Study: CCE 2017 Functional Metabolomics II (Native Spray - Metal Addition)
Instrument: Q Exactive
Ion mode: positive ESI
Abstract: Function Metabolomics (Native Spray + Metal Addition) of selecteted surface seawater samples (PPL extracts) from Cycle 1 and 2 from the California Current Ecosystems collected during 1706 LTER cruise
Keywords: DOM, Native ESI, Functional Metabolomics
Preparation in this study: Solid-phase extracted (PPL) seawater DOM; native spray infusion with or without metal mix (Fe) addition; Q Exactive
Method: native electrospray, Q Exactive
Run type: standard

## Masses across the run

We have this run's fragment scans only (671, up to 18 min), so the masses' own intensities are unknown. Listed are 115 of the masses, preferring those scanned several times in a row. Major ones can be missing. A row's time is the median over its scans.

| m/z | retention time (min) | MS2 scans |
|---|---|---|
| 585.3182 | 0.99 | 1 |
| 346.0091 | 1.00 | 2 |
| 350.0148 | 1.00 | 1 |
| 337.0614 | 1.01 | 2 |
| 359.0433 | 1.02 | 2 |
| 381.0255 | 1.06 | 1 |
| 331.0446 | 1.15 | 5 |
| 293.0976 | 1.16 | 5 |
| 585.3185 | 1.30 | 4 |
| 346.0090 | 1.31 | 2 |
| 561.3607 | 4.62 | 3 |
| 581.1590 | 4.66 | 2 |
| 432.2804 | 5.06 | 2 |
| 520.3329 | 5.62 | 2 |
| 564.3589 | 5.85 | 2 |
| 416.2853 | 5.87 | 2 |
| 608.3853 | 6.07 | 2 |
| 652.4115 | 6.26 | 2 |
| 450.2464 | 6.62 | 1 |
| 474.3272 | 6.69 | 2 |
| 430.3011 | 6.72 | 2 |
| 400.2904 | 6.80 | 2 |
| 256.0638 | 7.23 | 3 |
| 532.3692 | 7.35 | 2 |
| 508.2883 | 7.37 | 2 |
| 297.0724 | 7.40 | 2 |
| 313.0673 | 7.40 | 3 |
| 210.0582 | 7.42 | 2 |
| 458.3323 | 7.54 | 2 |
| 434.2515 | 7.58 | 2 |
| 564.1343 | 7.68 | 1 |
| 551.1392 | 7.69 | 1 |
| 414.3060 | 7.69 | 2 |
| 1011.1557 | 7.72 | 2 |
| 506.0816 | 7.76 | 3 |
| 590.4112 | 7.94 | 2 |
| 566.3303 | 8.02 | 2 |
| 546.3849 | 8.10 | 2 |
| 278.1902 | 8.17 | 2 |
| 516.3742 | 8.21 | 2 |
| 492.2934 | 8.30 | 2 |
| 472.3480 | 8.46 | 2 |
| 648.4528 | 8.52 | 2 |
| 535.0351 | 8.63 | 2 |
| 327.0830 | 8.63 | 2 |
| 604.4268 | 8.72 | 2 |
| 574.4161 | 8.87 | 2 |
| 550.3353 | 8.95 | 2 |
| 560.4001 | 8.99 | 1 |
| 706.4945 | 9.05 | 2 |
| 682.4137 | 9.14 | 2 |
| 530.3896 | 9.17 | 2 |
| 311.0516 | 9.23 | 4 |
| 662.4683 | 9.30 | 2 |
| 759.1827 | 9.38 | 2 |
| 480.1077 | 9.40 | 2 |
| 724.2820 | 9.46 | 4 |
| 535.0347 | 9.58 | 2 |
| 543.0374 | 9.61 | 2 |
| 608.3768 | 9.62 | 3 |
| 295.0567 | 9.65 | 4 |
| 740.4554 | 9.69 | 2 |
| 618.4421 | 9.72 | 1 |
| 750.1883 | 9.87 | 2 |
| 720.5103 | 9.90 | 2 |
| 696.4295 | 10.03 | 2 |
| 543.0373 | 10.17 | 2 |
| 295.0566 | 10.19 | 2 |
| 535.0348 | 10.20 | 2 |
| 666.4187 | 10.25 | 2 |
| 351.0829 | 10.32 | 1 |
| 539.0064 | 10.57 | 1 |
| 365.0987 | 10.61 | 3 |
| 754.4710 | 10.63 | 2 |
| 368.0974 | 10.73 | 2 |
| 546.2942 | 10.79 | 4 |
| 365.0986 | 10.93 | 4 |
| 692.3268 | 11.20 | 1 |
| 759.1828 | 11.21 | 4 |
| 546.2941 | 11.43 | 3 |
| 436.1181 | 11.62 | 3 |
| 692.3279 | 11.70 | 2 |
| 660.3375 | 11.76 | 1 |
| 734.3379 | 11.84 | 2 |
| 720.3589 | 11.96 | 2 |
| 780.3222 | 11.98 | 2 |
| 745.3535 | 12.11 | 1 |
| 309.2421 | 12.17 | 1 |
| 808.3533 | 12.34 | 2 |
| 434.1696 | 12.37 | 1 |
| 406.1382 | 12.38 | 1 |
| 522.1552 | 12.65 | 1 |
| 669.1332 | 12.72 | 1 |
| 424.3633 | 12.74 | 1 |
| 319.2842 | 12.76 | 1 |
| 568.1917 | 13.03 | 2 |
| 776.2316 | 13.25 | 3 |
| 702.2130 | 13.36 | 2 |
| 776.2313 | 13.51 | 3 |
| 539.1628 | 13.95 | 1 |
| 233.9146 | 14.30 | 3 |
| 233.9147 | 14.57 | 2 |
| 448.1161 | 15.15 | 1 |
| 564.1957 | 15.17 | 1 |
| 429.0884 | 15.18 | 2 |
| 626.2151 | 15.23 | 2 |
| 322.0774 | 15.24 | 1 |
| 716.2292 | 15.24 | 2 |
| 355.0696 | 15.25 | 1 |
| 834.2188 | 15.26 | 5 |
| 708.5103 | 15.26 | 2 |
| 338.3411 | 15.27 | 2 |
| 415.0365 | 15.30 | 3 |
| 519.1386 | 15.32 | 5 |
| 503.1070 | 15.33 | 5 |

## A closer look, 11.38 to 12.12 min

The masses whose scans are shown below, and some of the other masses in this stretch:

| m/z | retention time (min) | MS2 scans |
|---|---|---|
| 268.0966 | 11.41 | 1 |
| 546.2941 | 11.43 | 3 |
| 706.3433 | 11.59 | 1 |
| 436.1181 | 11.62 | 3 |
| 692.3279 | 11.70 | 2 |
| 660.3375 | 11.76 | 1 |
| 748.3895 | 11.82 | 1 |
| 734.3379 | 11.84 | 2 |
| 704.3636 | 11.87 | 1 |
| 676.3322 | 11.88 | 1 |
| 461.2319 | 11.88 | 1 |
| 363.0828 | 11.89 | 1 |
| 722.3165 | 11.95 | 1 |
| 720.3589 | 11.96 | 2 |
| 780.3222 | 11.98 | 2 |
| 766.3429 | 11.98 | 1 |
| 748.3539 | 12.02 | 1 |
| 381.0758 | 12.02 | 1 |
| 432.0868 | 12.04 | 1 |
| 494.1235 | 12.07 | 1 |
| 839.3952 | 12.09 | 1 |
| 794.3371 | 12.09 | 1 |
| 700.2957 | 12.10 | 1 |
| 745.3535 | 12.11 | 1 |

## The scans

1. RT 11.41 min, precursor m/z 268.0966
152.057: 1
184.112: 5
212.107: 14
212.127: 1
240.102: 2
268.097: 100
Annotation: Composition C16H14NO3+; not identified further. Likely class: Coumarins and derivatives.
Annotated peaks: 268.097 C16H14NO3+ (precursor) | 240.102 C15H14NO2+ | 212.107 C14H14NO+ | 184.112 C13H14N+

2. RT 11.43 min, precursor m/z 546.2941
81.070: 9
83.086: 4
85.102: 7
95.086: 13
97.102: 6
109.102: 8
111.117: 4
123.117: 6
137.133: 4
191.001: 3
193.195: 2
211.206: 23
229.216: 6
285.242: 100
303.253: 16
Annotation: A weak lead: SQMG 14:0, C23H44O11S, [M+NH4]+.
Annotated peaks: 303.253 C17H35O4+ | 285.242 C17H33O3+ | 229.216 C14H29O2+ | 211.206 C14H27O+ | 123.117 C9H15+ | 111.117 C8H15+ | 109.102 C8H13+ | 97.102 C7H13+ | 95.086 C7H11+ | 85.102 C6H13+ | 81.070 C6H9+

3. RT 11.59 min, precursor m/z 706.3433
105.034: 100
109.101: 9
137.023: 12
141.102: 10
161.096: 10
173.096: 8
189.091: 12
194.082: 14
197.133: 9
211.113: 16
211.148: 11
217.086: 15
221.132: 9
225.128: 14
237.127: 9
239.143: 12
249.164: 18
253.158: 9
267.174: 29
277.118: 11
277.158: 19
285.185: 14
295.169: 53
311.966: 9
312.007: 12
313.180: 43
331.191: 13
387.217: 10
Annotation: C36H52NO13+; most likely C36H48O13 as [M+NH4]+. No structure assigned.
Annotated peaks: 387.217 C23H31O5+ | 331.191 C20H27O4+ | 313.180 C20H25O3+ | 295.169 C20H23O2+ | 285.185 C19H25O2+ | 267.174 C19H23O+ | 249.164 C19H21+ | 239.143 C17H19O+ | 237.127 C17H17O+ | 225.128 C16H17O+ | 221.132 C17H17+ | 217.086 C13H13O3+ | 211.148 C16H19+ | 211.113 C15H15O+ | 197.133 C15H17+ | 194.082 C10H12NO3+ | 189.091 C12H13O2+ | 173.096 C12H13O+ | 161.096 C11H13O+ | 137.023 C7H5O3+ | 109.101 C8H13+ | 105.034 C7H5O+

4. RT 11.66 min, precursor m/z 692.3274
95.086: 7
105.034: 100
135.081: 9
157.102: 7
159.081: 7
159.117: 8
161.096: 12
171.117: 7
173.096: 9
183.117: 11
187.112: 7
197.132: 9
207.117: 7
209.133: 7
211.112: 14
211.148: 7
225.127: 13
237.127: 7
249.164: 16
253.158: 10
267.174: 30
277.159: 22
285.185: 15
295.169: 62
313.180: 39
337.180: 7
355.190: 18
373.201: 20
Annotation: C35H50NO13+; most likely C35H46O13 as [M+NH4]+. No structure assigned. Likely class: Prenol lipids.
Annotated peaks: 373.201 C22H29O5+ | 355.190 C22H27O4+ | 337.180 C22H25O3+ | 313.180 C20H25O3+ | 295.169 C20H23O2+ | 285.185 C19H25O2+ | 277.159 C20H21O+ | 267.174 C19H23O+ | 249.164 C19H21+ | 225.127 C16H17O+ | 211.148 C16H19+ | 211.112 C15H15O+ | 209.133 C16H17+ | 207.117 C16H15+ | 197.132 C15H17+ | 187.112 C13H15O+ | 183.117 C14H15+ | 173.096 C12H13O+ | 171.117 C13H15+ | 161.096 C11H13O+ | 159.117 C12H15+ | 159.081 C11H11O+ | 157.102 C12H13+ | 135.081 C9H11O+ | 105.034 C7H5O+ | 95.086 C7H11+

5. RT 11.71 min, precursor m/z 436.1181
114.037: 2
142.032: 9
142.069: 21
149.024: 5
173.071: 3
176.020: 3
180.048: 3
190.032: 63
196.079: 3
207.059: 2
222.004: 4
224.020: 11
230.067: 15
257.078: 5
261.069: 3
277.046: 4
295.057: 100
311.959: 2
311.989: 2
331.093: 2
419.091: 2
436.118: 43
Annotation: C20H26N3O2S3+; most likely C20H25N3O2S3 as [M+H]+. No structure assigned.
Annotated peaks: 436.118 C20H26N3O2S3+ (precursor) | 295.057 C13H15N2O2S2+ | 277.046 C13H13N2OS2+ | 257.078 C11H17N2OS2+ | 230.067 C10H16NOS2+ | 224.020 C10H10NOS2+ | 222.004 C10H8NOS2+ | 190.032 C10H8NOS+ | 142.069 C7H12NS+ | 142.032 C6H8NOS+
Ranked candidates for C20H25N3O2S3 [M+H]+: C=CC1(C)CSC(CC(O)C2CSC(C3CSC(c4ccccc4O)=N3)N2)=N1 (in silico) 0.13 | C=C1CSC(C(C)(C)C(O)C2CSC(C3CSC(c4ccccc4O)=N3)N2)=N1 (in silico) 0.05 | none of these 0.82

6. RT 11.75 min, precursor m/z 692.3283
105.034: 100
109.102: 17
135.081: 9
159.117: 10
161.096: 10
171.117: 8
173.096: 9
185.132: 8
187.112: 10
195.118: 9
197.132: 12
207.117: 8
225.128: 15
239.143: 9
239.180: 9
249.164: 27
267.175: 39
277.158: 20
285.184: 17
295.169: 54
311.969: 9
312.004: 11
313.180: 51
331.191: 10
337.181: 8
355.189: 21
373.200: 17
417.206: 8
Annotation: C35H50NO13+; most likely C35H46O13 as [M+NH4]+. No structure assigned. Likely class: Prenol lipids.
Annotated peaks: 337.181 C22H25O3+ | 331.191 C20H27O4+ | 313.180 C20H25O3+ | 295.169 C20H23O2+ | 277.158 C20H21O+ | 267.175 C19H23O+ | 249.164 C19H21+ | 239.180 C18H23+ | 239.143 C17H19O+ | 225.128 C16H17O+ | 207.117 C16H15+ | 197.132 C15H17+ | 195.118 C15H15+ | 187.112 C13H15O+ | 173.096 C12H13O+ | 171.117 C13H15+ | 161.096 C11H13O+ | 159.117 C12H15+ | 135.081 C9H11O+ | 109.102 C8H13+ | 105.034 C7H5O+

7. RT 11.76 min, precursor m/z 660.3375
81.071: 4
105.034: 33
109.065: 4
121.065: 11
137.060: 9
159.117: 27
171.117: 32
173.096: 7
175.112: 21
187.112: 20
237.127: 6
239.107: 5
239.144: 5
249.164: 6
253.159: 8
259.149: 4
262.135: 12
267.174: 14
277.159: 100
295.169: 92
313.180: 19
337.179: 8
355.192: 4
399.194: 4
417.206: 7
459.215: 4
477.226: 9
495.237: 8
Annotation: C35H50NO11+; most likely C35H46O11 as [M+NH4]+. No structure assigned.
Annotated peaks: 495.237 C29H35O7+ | 337.179 C22H25O3+ | 313.180 C20H25O3+ | 295.169 C20H23O2+ | 277.159 C20H21O+ | 267.174 C19H23O+ | 262.135 C19H18O+• | 259.149 C20H19+ | 253.159 C18H21O+ | 249.164 C19H21+ | 239.144 C17H19O+ | 239.107 C16H15O2+ | 237.127 C17H17O+ | 187.112 C13H15O+ | 175.112 C12H15O+ | 173.096 C12H13O+ | 171.117 C13H15+ | 159.117 C12H15+ | 137.060 C8H9O2+ | 121.065 C8H9O+ | 109.065 C7H9O+ | 105.034 C7H5O+

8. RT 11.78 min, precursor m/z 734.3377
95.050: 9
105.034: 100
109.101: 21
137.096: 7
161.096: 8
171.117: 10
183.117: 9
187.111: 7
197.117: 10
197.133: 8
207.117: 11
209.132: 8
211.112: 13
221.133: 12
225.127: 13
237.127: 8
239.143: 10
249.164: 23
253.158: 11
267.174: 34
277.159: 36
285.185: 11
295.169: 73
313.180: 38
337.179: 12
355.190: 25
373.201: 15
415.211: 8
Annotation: C37H52NO14+; most likely C37H48O14 as [M+NH4]+. No structure assigned.
Annotated peaks: 415.211 C24H31O6+ | 373.201 C22H29O5+ | 355.190 C22H27O4+ | 313.180 C20H25O3+ | 295.169 C20H23O2+ | 285.185 C19H25O2+ | 277.159 C20H21O+ | 267.174 C19H23O+ | 253.158 C18H21O+ | 249.164 C19H21+ | 239.143 C17H19O+ | 237.127 C17H17O+ | 225.127 C16H17O+ | 221.133 C17H17+ | 211.112 C15H15O+ | 209.132 C16H17+ | 207.117 C16H15+ | 197.133 C15H17+ | 197.117 C11H17O3+ | 187.111 C13H15O+ | 183.117 C14H15+ | 171.117 C13H15+ | 161.096 C11H13O+ | 137.096 C9H13O+ | 109.101 C8H13+ | 105.034 C7H5O+ | 95.050 C6H7O+

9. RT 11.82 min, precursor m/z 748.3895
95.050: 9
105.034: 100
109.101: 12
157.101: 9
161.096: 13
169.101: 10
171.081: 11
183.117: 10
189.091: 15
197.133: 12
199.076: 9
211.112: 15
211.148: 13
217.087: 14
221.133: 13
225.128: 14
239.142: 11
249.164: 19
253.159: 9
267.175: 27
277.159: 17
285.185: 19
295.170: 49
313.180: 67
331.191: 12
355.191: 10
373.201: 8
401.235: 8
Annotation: C39H58NO13+; most likely C39H54O13 as [M+NH4]+. No structure assigned.
Annotated peaks: 401.235 C24H33O5+ | 373.201 C22H29O5+ | 355.191 C22H27O4+ | 331.191 C20H27O4+ | 313.180 C20H25O3+ | 295.170 C20H23O2+ | 285.185 C19H25O2+ | 277.159 C20H21O+ | 267.175 C19H23O+ | 253.159 C18H21O+ | 249.164 C19H21+ | 225.128 C16H17O+ | 221.133 C17H17+ | 217.087 C13H13O3+ | 211.148 C16H19+ | 211.112 C15H15O+ | 199.076 C13H11O2+ | 197.133 C15H17+ | 189.091 C12H13O2+ | 183.117 C14H15+ | 171.081 C12H11O+ | 169.101 C13H13+ | 161.096 C11H13O+ | 157.101 C12H13+ | 109.101 C8H13+ | 105.034 C7H5O+ | 95.050 C6H7O+

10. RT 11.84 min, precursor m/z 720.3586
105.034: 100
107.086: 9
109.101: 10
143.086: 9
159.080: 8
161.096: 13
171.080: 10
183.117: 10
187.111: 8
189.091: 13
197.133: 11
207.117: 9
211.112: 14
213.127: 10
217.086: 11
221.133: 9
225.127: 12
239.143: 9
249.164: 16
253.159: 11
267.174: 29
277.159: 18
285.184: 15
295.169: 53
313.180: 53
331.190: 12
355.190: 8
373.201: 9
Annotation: C37H54NO13+; most likely C37H50O13 as [M+NH4]+. No structure assigned.
Annotated peaks: 373.201 C22H29O5+ | 355.190 C22H27O4+ | 331.190 C20H27O4+ | 313.180 C20H25O3+ | 295.169 C20H23O2+ | 277.159 C20H21O+ | 267.174 C19H23O+ | 253.159 C18H21O+ | 249.164 C19H21+ | 239.143 C17H19O+ | 225.127 C16H17O+ | 221.133 C17H17+ | 217.086 C13H13O3+ | 211.112 C15H15O+ | 207.117 C16H15+ | 197.133 C15H17+ | 189.091 C12H13O2+ | 187.111 C13H15O+ | 183.117 C14H15+ | 171.080 C12H11O+ | 161.096 C11H13O+ | 159.080 C11H11O+ | 143.086 C11H11+ | 109.101 C8H13+ | 107.086 C8H11+ | 105.034 C7H5O+

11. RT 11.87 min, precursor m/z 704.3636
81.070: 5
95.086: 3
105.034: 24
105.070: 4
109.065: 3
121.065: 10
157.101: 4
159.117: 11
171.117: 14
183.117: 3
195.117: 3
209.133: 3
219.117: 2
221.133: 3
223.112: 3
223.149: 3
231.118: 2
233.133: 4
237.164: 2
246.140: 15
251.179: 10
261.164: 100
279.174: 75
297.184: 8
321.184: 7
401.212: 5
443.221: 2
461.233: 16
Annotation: Fragments with one fitting formula: 171.117 C13H15+, 159.117 C12H15+. Formula: undetermined. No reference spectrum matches.

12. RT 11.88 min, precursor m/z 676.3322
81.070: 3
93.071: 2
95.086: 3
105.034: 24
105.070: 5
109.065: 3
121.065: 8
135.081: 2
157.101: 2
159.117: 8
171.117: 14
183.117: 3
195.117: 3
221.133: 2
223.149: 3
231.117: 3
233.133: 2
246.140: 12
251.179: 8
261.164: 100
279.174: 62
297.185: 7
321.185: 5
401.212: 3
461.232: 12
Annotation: C35H50NO12+; most likely C35H46O12 as [M+NH4]+. No structure assigned.
Annotated peaks: 321.185 C22H25O2+ | 297.185 C20H25O2+ | 279.174 C20H23O+ | 261.164 C20H21+ | 251.179 C19H23+ | 246.140 C19H18+• | 171.117 C13H15+ | 159.117 C12H15+ | 121.065 C8H9O+ | 105.070 C8H9+ | 105.034 C7H5O+

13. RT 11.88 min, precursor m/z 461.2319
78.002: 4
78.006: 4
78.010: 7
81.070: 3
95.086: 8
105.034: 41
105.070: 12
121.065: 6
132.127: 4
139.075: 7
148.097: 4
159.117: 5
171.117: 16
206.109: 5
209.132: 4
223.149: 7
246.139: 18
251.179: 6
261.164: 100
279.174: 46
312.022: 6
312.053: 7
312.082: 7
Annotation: Best ion formula, uncertain: C29H33O5+.
Annotated peaks: 261.164 C20H21+ | 251.179 C19H23+ | 223.149 C17H19+ | 209.132 C16H17+ | 171.117 C13H15+ | 159.117 C12H15+ | 139.075 C8H11O2+ | 121.065 C8H9O+ | 105.070 C8H9+ | 105.034 C7H5O+ | 95.086 C7H11+

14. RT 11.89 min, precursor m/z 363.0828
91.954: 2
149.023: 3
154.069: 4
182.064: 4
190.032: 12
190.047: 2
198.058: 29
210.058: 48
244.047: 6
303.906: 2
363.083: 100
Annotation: C17H19N2O3S2+; most likely C17H18N2O3S2 as [M+H]+. No structure assigned.
Annotated peaks: 363.083 C17H19N2O3S2+ (precursor) | 244.047 C10H14NO2S2+ | 210.058 C10H12NO2S+ | 198.058 C9H12NO2S+ | 190.032 C10H8NOS+ | 182.064 C9H12NOS+ | 154.069 C8H12NS+ | 149.023 C8H5O3+

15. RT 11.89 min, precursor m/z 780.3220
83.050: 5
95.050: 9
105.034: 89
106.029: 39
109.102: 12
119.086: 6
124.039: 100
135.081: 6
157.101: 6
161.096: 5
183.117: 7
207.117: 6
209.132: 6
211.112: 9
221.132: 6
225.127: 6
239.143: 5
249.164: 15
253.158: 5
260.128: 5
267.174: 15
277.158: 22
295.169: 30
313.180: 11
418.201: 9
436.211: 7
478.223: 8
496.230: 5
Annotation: Tentatively Jatrophane 5, C=C1C(OC(C)=O)C(O)C(OC(=O)c2cccnc2)C(C)(C)C=CC(C)C(OC(C)=O)C2(O)CC(C)(OC(C)=O)C(OC(=O)c3ccccc3)C2C1OC(C)=O or a related isomer (C41H49NO14, [M+H]+).
Annotated peaks: 478.223 C28H32NO6+ | 436.211 C26H30NO5+ | 418.201 C26H28NO4+ | 313.180 C20H25O3+ | 295.169 C20H23O2+ | 277.158 C20H21O+ | 267.174 C19H23O+ | 260.128 C15H18NO3+ | 249.164 C19H21+ | 225.127 C16H17O+ | 221.132 C17H17+ | 211.112 C15H15O+ | 209.132 C16H17+ | 207.117 C16H15+ | 183.117 C14H15+ | 161.096 C11H13O+ | 157.101 C12H13+ | 135.081 C9H11O+ | 124.039 C6H6NO2+ | 119.086 C9H11+ | 109.102 C8H13+ | 106.029 C6H4NO+ | 105.034 C7H5O+ | 95.050 C6H7O+ | 83.050 C5H7O+
Ranked candidates for C41H49NO14 [M+H]+: Jatrophane 5, C=C1C(OC(C)=O)C(O)C(OC(=O)c2cccnc2)C(C)(C)C=CC(C)C(OC(C)=O)C2(O)CC(C)(OC(C)=O)C(OC(=O)c3ccccc3)C2C1OC(C)=O 0.32 | none of these 0.68

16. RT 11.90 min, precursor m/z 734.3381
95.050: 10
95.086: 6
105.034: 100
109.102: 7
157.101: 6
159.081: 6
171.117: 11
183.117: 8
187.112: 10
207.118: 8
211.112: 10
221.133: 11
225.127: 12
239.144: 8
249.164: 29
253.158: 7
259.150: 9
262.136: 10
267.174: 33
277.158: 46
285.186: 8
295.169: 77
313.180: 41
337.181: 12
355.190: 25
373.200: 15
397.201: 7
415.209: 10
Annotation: C37H52NO14+; most likely C37H48O14 as [M+NH4]+. No structure assigned.
Annotated peaks: 397.201 C24H29O5+ | 355.190 C22H27O4+ | 337.181 C22H25O3+ | 313.180 C20H25O3+ | 295.169 C20H23O2+ | 285.186 C19H25O2+ | 267.174 C19H23O+ | 262.136 C19H18O+• | 259.150 C20H19+ | 253.158 C18H21O+ | 249.164 C19H21+ | 239.144 C17H19O+ | 225.127 C16H17O+ | 221.133 C17H17+ | 211.112 C15H15O+ | 207.118 C16H15+ | 187.112 C13H15O+ | 183.117 C14H15+ | 171.117 C13H15+ | 159.081 C11H11O+ | 157.101 C12H13+ | 109.102 C8H13+ | 105.034 C7H5O+ | 95.086 C7H11+ | 95.050 C6H7O+

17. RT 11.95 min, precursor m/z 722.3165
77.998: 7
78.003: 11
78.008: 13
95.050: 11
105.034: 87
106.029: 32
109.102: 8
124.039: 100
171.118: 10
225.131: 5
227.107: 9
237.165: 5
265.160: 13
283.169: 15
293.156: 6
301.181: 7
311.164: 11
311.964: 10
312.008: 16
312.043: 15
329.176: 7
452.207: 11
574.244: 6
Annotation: C39H48NO12+; most likely C39H47NO12 as [M+H]+. No structure assigned.
Annotated peaks: 574.244 C33H36NO8+ | 452.207 C26H30NO6+ | 329.176 C20H25O4+ | 311.164 C20H23O3+ | 301.181 C19H25O3+ | 283.169 C19H23O2+ | 265.160 C19H21O+ | 237.165 C18H21+ | 227.107 C15H15O2+ | 171.118 C13H15+ | 124.039 C6H6NO2+ | 109.102 C8H13+ | 106.029 C6H4NO+ | 105.034 C7H5O+ | 95.050 C6H7O+ | 77.998 C4NO+

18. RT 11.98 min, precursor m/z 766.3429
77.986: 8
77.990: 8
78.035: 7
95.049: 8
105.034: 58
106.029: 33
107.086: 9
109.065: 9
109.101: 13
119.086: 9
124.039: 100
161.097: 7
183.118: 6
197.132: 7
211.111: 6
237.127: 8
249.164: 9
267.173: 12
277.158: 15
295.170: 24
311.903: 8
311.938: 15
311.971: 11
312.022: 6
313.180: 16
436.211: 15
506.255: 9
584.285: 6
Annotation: Fragments with one fitting formula: 119.086 C9H11+, 109.101 C8H13+, 109.065 C7H9O+, 107.086 C8H11+, 95.049 C6H7O+, 78.035 C5H4N+. Formula: undetermined. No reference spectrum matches.

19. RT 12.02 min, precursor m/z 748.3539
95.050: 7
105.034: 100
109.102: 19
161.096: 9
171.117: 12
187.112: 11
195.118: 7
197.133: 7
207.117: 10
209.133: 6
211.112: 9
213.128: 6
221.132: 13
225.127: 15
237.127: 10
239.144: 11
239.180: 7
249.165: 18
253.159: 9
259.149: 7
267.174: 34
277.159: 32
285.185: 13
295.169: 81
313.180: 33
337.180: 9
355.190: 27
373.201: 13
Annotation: C38H54NO14+; most likely C38H50O14 as [M+NH4]+. No structure assigned.
Annotated peaks: 373.201 C22H29O5+ | 355.190 C22H27O4+ | 337.180 C22H25O3+ | 313.180 C20H25O3+ | 295.169 C20H23O2+ | 285.185 C19H25O2+ | 277.159 C20H21O+ | 267.174 C19H23O+ | 259.149 C20H19+ | 253.159 C18H21O+ | 249.165 C19H21+ | 239.180 C18H23+ | 239.144 C17H19O+ | 237.127 C17H17O+ | 225.127 C16H17O+ | 221.132 C17H17+ | 213.128 C15H17O+ | 211.112 C15H15O+ | 209.133 C16H17+ | 207.117 C16H15+ | 197.133 C15H17+ | 195.118 C15H15+ | 187.112 C13H15O+ | 171.117 C13H15+ | 161.096 C11H13O+ | 109.102 C8H13+ | 105.034 C7H5O+ | 95.050 C6H7O+

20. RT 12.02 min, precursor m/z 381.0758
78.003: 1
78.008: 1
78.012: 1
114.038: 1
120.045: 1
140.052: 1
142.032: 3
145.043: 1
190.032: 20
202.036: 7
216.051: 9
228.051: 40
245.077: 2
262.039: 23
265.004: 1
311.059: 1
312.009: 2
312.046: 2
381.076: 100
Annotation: Tentative formulas, best first: C16H17N2O7S+, score 0.25. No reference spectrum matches.

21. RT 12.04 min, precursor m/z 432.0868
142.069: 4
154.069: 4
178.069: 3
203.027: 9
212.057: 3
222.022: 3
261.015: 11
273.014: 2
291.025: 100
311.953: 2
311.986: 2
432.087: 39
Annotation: Tentative formulas, best first: C19H18N3O7S+, score 0.44. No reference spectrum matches.

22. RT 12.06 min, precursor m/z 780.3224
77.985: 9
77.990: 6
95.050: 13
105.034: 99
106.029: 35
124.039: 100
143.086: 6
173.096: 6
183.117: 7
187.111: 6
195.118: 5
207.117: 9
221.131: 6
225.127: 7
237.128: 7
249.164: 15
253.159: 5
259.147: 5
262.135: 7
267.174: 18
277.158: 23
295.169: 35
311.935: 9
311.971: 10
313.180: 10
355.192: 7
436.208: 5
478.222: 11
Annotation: C41H50NO14+; most likely C41H49NO14 as [M+H]+. No structure assigned.
Annotated peaks: 478.222 C28H32NO6+ | 355.192 C22H27O4+ | 313.180 C20H25O3+ | 295.169 C20H23O2+ | 277.158 C20H21O+ | 253.159 C18H21O+ | 249.164 C19H21+ | 237.128 C17H17O+ | 225.127 C16H17O+ | 207.117 C16H15+ | 195.118 C15H15+ | 183.117 C14H15+ | 173.096 C12H13O+ | 143.086 C11H11+ | 124.039 C6H6NO2+ | 106.029 C6H4NO+ | 105.034 C7H5O+ | 95.050 C6H7O+
Ranked candidates for C41H49NO14 [M+H]+: Jatrophane 5, C=C1C(OC(C)=O)C(O)C(OC(=O)c2cccnc2)C(C)(C)C=CC(C)C(OC(C)=O)C2(O)CC(C)(OC(C)=O)C(OC(=O)c3ccccc3)C2C1OC(C)=O 0.32 | none of these 0.68

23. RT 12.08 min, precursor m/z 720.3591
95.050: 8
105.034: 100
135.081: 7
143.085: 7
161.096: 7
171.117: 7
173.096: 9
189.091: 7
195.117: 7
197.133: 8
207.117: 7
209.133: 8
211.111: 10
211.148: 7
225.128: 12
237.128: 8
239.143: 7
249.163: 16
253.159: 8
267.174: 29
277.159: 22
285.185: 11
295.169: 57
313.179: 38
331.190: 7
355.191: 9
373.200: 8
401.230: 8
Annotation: C37H54NO13+; most likely C37H50O13 as [M+NH4]+. No structure assigned.
Annotated peaks: 355.191 C22H27O4+ | 331.190 C20H27O4+ | 313.179 C20H25O3+ | 295.169 C20H23O2+ | 285.185 C19H25O2+ | 277.159 C20H21O+ | 267.174 C19H23O+ | 253.159 C18H21O+ | 249.163 C19H21+ | 237.128 C17H17O+ | 225.128 C16H17O+ | 211.148 C16H19+ | 209.133 C16H17+ | 207.117 C16H15+ | 197.133 C15H17+ | 195.117 C15H15+ | 189.091 C12H13O2+ | 171.117 C13H15+ | 161.096 C11H13O+ | 143.085 C11H11+ | 135.081 C9H11O+ | 105.034 C7H5O+ | 95.050 C6H7O+

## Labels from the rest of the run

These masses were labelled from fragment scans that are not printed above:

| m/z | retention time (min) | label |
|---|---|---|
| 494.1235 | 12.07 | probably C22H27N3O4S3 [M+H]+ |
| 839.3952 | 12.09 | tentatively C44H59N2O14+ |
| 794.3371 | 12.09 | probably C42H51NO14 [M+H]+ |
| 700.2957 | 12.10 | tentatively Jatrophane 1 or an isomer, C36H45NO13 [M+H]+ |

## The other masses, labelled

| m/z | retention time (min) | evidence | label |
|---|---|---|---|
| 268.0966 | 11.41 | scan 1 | C16H14NO3+ |
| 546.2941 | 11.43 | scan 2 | tentatively SQMG 14:0, C23H44O11S [M+NH4]+ |
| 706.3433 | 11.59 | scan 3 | probably C36H48O13 [M+NH4]+ |
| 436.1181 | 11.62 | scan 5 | probably C20H25N3O2S3 [M+H]+ |
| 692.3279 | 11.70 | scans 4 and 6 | probably C35H46O13 [M+NH4]+ |
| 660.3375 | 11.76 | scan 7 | probably C35H46O11 [M+NH4]+ |
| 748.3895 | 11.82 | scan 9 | probably C39H54O13 [M+NH4]+ |
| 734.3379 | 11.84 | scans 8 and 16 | probably C37H48O14 [M+NH4]+ |
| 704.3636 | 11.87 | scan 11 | no label |
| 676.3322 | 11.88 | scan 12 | probably C35H46O12 [M+NH4]+ |
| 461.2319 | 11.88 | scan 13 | tentatively C29H33O5+ |
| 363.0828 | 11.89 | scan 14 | probably C17H18N2O3S2 [M+H]+ |
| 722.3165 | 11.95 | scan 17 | probably C39H47NO12 [M+H]+ |
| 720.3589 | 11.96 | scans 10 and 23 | probably C37H50O13 [M+NH4]+ |
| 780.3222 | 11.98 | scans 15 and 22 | tentatively Jatrophane 5 or an isomer, C41H49NO14 [M+H]+ |
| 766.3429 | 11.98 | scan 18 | no label |
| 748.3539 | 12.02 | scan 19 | probably C38H50O14 [M+NH4]+ |
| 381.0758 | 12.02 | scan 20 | no label |
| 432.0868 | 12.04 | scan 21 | no label |
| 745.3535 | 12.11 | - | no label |